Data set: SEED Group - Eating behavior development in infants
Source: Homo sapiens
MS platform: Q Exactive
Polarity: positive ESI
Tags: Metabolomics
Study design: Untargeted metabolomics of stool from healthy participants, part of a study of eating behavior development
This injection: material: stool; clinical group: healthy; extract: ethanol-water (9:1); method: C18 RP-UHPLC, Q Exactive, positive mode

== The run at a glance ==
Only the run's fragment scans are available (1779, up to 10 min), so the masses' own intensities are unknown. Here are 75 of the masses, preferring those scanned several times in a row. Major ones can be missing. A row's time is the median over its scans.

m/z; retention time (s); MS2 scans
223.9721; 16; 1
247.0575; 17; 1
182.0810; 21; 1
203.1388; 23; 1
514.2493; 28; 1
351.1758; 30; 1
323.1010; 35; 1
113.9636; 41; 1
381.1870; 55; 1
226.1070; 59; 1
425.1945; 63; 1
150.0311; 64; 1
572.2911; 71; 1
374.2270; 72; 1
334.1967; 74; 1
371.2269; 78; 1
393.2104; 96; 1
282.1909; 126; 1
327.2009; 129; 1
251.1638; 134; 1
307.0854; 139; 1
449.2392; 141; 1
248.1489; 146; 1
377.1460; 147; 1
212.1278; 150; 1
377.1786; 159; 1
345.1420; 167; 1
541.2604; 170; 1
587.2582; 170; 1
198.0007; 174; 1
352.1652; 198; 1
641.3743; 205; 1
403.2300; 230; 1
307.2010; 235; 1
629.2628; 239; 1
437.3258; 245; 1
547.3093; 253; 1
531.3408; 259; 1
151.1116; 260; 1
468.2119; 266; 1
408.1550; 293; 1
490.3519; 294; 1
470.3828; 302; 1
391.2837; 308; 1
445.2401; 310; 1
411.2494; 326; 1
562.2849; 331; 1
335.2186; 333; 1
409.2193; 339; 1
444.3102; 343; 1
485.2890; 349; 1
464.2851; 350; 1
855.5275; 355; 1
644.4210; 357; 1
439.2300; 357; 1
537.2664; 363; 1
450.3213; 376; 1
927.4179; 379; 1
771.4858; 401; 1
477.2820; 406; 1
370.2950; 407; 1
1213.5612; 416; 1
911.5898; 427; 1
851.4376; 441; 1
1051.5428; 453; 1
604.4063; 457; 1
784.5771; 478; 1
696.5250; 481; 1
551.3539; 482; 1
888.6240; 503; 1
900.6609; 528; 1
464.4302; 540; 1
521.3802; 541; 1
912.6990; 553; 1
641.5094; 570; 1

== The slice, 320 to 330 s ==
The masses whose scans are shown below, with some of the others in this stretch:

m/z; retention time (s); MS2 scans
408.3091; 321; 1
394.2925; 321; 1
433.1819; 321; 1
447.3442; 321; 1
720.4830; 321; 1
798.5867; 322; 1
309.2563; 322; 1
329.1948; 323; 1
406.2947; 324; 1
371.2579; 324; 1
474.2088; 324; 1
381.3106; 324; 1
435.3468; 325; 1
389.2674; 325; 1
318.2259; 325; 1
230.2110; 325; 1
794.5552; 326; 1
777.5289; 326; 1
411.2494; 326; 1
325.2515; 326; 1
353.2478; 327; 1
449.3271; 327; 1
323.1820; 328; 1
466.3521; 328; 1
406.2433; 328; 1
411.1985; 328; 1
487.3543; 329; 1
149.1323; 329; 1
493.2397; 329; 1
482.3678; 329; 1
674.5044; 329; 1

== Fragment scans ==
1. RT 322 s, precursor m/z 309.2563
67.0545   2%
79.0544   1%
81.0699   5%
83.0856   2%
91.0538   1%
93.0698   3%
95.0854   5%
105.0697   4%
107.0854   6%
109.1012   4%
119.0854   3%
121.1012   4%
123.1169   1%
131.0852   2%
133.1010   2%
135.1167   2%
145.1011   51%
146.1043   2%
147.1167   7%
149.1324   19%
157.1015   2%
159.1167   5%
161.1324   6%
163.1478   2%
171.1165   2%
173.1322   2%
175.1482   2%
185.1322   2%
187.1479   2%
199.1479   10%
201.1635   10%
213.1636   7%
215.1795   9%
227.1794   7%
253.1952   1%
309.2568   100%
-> Composition C23H33+; not identified further. Possibly formed in the source.

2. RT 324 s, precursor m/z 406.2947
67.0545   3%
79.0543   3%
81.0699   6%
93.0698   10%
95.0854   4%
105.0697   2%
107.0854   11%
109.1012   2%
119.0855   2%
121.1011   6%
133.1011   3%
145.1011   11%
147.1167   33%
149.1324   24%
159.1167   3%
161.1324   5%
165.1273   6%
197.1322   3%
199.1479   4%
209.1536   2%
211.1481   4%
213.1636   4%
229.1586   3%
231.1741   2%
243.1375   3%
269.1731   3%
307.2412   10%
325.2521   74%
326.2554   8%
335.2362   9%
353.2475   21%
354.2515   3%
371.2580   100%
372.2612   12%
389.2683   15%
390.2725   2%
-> Composition C24H40NO4+; not identified further. Class: Steroids and steroid derivatives.

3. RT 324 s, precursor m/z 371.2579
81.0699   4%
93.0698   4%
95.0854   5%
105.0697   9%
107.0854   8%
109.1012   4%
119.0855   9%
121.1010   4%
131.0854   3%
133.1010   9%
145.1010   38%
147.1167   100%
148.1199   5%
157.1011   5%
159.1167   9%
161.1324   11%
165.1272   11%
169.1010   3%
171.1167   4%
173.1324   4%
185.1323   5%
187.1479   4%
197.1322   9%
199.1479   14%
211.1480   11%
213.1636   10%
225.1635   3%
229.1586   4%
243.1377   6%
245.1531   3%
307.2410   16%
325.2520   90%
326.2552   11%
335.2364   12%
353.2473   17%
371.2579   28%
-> Fragment formulas: 325.2520 C23H33O+, 147.1167 C11H15+, 145.1010 C11H13+. Composition C24H35O3+; not identified further. Class: Steroids and steroid derivatives.

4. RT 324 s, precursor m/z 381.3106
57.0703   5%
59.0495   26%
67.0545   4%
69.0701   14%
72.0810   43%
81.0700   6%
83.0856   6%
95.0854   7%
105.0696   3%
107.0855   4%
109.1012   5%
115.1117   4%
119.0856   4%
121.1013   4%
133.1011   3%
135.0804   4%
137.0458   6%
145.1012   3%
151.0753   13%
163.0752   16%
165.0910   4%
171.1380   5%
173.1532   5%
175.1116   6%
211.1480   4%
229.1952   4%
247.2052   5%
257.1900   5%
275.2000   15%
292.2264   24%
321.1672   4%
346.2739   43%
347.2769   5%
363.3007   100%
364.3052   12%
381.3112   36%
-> Tentative composition C22H41N2O3+.

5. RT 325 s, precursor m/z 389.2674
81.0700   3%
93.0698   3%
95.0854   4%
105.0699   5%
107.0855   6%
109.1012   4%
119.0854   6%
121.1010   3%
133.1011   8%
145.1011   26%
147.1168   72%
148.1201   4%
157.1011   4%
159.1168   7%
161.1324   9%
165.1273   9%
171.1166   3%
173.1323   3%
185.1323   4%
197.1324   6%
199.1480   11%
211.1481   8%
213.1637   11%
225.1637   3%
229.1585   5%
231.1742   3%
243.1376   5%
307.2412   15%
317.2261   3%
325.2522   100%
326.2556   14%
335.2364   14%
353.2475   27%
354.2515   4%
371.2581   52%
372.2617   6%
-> Fragment formulas: 371.2581 C24H35O3+, 353.2475 C24H33O2+, 325.2522 C23H33O+, 307.2412 C23H31+, 147.1168 C11H15+, 145.1011 C11H13+. Composition C24H37O4+; not identified further. Class: Steroids and steroid derivatives.

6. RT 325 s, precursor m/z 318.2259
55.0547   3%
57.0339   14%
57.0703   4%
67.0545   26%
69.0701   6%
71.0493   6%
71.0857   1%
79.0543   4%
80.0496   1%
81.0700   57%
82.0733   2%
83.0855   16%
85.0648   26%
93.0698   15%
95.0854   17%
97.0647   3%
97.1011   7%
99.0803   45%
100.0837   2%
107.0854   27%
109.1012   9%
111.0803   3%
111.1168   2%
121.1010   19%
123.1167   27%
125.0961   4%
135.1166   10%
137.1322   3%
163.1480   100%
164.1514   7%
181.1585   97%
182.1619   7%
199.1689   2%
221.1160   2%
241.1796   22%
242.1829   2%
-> Fragment formulas: 181.1585 C12H21O+, 163.1480 C12H19+, 123.1167 C9H15+, 107.0854 C8H11+, 99.0803 C6H11O+, 81.0700 C6H9+. C16H32NO5+; most likely C16H28O5 as [M+NH4]+. No structure assigned.

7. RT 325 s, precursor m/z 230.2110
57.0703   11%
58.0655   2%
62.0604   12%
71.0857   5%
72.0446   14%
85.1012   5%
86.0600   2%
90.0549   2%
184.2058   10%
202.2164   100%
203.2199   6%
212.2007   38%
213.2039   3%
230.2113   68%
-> C13H28NO2+; most likely C13H27NO2 as [M+H]+. No structure assigned.

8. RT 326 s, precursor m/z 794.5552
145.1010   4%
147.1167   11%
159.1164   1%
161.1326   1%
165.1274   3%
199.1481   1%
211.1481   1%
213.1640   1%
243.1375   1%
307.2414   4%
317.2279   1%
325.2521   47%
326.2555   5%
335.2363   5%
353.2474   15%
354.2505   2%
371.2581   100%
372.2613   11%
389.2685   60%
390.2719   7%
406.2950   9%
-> C48H76NO8+; most likely C24H36O4 as [2M+NH4]+. No structure assigned. Another ion of the same compound would help confirm this.

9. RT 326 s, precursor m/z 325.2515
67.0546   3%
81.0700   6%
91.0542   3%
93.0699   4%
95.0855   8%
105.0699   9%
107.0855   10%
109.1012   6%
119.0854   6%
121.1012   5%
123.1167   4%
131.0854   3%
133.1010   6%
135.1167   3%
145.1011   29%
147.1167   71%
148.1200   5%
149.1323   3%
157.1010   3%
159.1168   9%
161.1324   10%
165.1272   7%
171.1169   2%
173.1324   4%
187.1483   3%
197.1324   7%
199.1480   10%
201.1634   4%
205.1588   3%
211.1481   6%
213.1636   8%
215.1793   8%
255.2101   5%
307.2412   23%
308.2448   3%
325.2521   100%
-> Peaks explained: 147.1167 C11H15+, 145.1011 C11H13+. Composition C23H33O+; not identified further.

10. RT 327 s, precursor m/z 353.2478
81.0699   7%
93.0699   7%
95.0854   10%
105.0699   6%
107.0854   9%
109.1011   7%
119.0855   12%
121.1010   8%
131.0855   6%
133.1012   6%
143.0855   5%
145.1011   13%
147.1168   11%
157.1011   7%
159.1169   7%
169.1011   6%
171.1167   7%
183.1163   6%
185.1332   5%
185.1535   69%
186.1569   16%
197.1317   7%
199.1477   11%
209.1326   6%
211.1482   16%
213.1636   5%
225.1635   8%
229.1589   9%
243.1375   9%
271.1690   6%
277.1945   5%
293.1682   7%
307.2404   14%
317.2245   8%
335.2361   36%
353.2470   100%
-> Assigned ions: 335.2361 C24H31O+, 307.2404 C23H31+, 211.1482 C16H19+, 185.1535 C11H21O2+, 145.1011 C11H13+, 119.0855 C9H11+. Composition C24H33O2+; not identified further. Class: Steroids and steroid derivatives. Possibly formed in the source.

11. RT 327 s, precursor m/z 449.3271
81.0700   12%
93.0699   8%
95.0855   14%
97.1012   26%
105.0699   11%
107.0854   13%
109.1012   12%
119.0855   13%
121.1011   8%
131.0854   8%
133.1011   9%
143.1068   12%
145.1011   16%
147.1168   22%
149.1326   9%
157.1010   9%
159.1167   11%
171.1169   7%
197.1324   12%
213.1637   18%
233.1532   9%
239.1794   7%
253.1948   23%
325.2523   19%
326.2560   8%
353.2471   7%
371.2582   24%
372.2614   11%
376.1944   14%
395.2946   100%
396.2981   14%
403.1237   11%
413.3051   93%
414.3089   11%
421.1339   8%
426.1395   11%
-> Composition C27H45O5+; not identified further. Class: Steroids and steroid derivatives.

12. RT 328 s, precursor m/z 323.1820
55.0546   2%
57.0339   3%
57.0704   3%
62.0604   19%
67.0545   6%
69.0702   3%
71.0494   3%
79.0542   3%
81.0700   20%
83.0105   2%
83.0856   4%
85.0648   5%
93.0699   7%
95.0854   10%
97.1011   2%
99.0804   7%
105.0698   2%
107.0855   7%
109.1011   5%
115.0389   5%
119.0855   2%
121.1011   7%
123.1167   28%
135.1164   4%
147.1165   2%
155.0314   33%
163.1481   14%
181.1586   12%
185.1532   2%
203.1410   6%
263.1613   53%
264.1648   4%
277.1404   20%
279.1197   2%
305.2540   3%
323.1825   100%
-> Appears at about the same time as scan 6, and the two masses fit one molecule, C16H28O5, as [M+NH4]+ there and [M+Na]+ here. That would make the ion C16H28NaO5+.

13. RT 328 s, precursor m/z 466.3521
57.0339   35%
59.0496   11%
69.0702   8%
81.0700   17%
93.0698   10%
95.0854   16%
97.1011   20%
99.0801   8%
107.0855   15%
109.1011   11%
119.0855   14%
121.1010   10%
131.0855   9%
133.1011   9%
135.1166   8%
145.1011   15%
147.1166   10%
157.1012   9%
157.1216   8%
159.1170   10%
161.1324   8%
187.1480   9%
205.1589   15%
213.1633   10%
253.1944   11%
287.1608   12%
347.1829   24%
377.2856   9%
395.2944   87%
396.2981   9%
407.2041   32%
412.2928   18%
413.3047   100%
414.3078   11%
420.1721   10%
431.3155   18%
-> Assigned ions: 413.3047 C27H41O3+, 395.2944 C27H39O2+. C27H48NO5+; most likely C27H44O5 as [M+NH4]+. No structure assigned. Class: Steroids and steroid derivatives.

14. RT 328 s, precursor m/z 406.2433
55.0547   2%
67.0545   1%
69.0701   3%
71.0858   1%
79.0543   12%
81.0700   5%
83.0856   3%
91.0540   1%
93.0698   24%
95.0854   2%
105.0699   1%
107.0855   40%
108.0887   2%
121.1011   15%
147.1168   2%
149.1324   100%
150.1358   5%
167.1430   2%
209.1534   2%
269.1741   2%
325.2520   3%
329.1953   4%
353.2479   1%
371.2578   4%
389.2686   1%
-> C19H36NO8+; most likely C19H32O8 as [M+NH4]+. No structure assigned. Class: Carboxylic acids and derivatives.

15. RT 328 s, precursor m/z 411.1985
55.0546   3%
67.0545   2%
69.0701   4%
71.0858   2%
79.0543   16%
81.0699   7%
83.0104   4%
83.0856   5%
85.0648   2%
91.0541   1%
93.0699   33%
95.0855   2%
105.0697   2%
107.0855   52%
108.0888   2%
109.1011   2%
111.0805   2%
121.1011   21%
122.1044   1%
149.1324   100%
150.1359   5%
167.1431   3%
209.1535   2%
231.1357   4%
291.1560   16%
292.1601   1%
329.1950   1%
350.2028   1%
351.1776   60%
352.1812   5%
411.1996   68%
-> Elutes with scan 14, and together they fit one molecule, C19H32O8, as [M+NH4]+ there and [M+Na]+ here. So this ion is probably C19H32NaO8+.

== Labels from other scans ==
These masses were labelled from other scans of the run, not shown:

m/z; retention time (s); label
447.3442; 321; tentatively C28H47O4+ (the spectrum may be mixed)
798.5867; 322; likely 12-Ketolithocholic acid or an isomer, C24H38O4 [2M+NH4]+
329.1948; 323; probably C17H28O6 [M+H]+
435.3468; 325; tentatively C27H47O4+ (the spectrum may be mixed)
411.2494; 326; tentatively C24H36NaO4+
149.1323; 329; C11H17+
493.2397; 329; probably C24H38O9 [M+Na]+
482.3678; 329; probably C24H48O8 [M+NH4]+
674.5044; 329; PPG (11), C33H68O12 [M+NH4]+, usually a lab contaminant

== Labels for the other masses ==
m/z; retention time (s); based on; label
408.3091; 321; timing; probably [M+NH4]+ of the molecule that gives 798.5867 (likely 12-Ketolithocholic acid or an isomer)
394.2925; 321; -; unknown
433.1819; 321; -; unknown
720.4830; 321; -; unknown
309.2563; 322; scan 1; probably C23H33+
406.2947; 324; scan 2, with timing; probably [M+NH4]+ of the molecule that gives 794.5552 (C24H36O4)
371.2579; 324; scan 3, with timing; probably [M+H-H2O]+ of the molecule that gives 794.5552 (C24H36O4)
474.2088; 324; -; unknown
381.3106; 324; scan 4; tentatively C22H41N2O3+
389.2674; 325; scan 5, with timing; probably [M+H]+ of the molecule that gives 794.5552 (C24H36O4)
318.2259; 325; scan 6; probably C16H28O5 [M+NH4]+
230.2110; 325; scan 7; probably C13H27NO2 [M+H]+
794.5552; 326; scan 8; probably C24H36O4 [2M+NH4]+
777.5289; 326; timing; probably [2M+H]+ of the molecule that gives 794.5552 (C24H36O4)
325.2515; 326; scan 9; C23H33O+
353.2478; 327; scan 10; C24H33O2+
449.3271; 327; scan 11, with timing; probably [M+H]+ of the molecule that gives 466.3521 (C27H44O5)
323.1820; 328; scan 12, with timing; probably [M+Na]+ of the molecule that gives 318.2259 (C16H28O5)
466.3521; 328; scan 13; probably C27H44O5 [M+NH4]+
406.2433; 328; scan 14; probably C19H32O8 [M+NH4]+
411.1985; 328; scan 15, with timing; probably [M+Na]+ of the molecule that gives 406.2433 (C19H32O8)
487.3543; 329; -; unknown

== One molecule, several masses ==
- At 322 s, 2 masses probably come from one molecule, likely 12-Ketolithocholic acid or an isomer (C24H38O4): 798.5867 [2M+NH4]+ and 408.3091 [M+NH4]+.
- At 325 s, 2 masses probably come from one molecule, C16H28O5: 318.2259 [M+NH4]+ and 323.1820 [M+Na]+.
- At 326 s, 5 masses probably come from one molecule, C24H36O4: 794.5552 [2M+NH4]+, 389.2674 [M+H]+, 406.2947 [M+NH4]+, 371.2579 [M+H-H2O]+ and 777.5289 [2M+H]+.
- At 328 s, 2 masses probably come from one molecule, C27H44O5: 466.3521 [M+NH4]+ and 449.3271 [M+H]+.
- At 328 s, 2 masses probably come from one molecule, C19H32O8: 406.2433 [M+NH4]+ and 411.1985 [M+Na]+.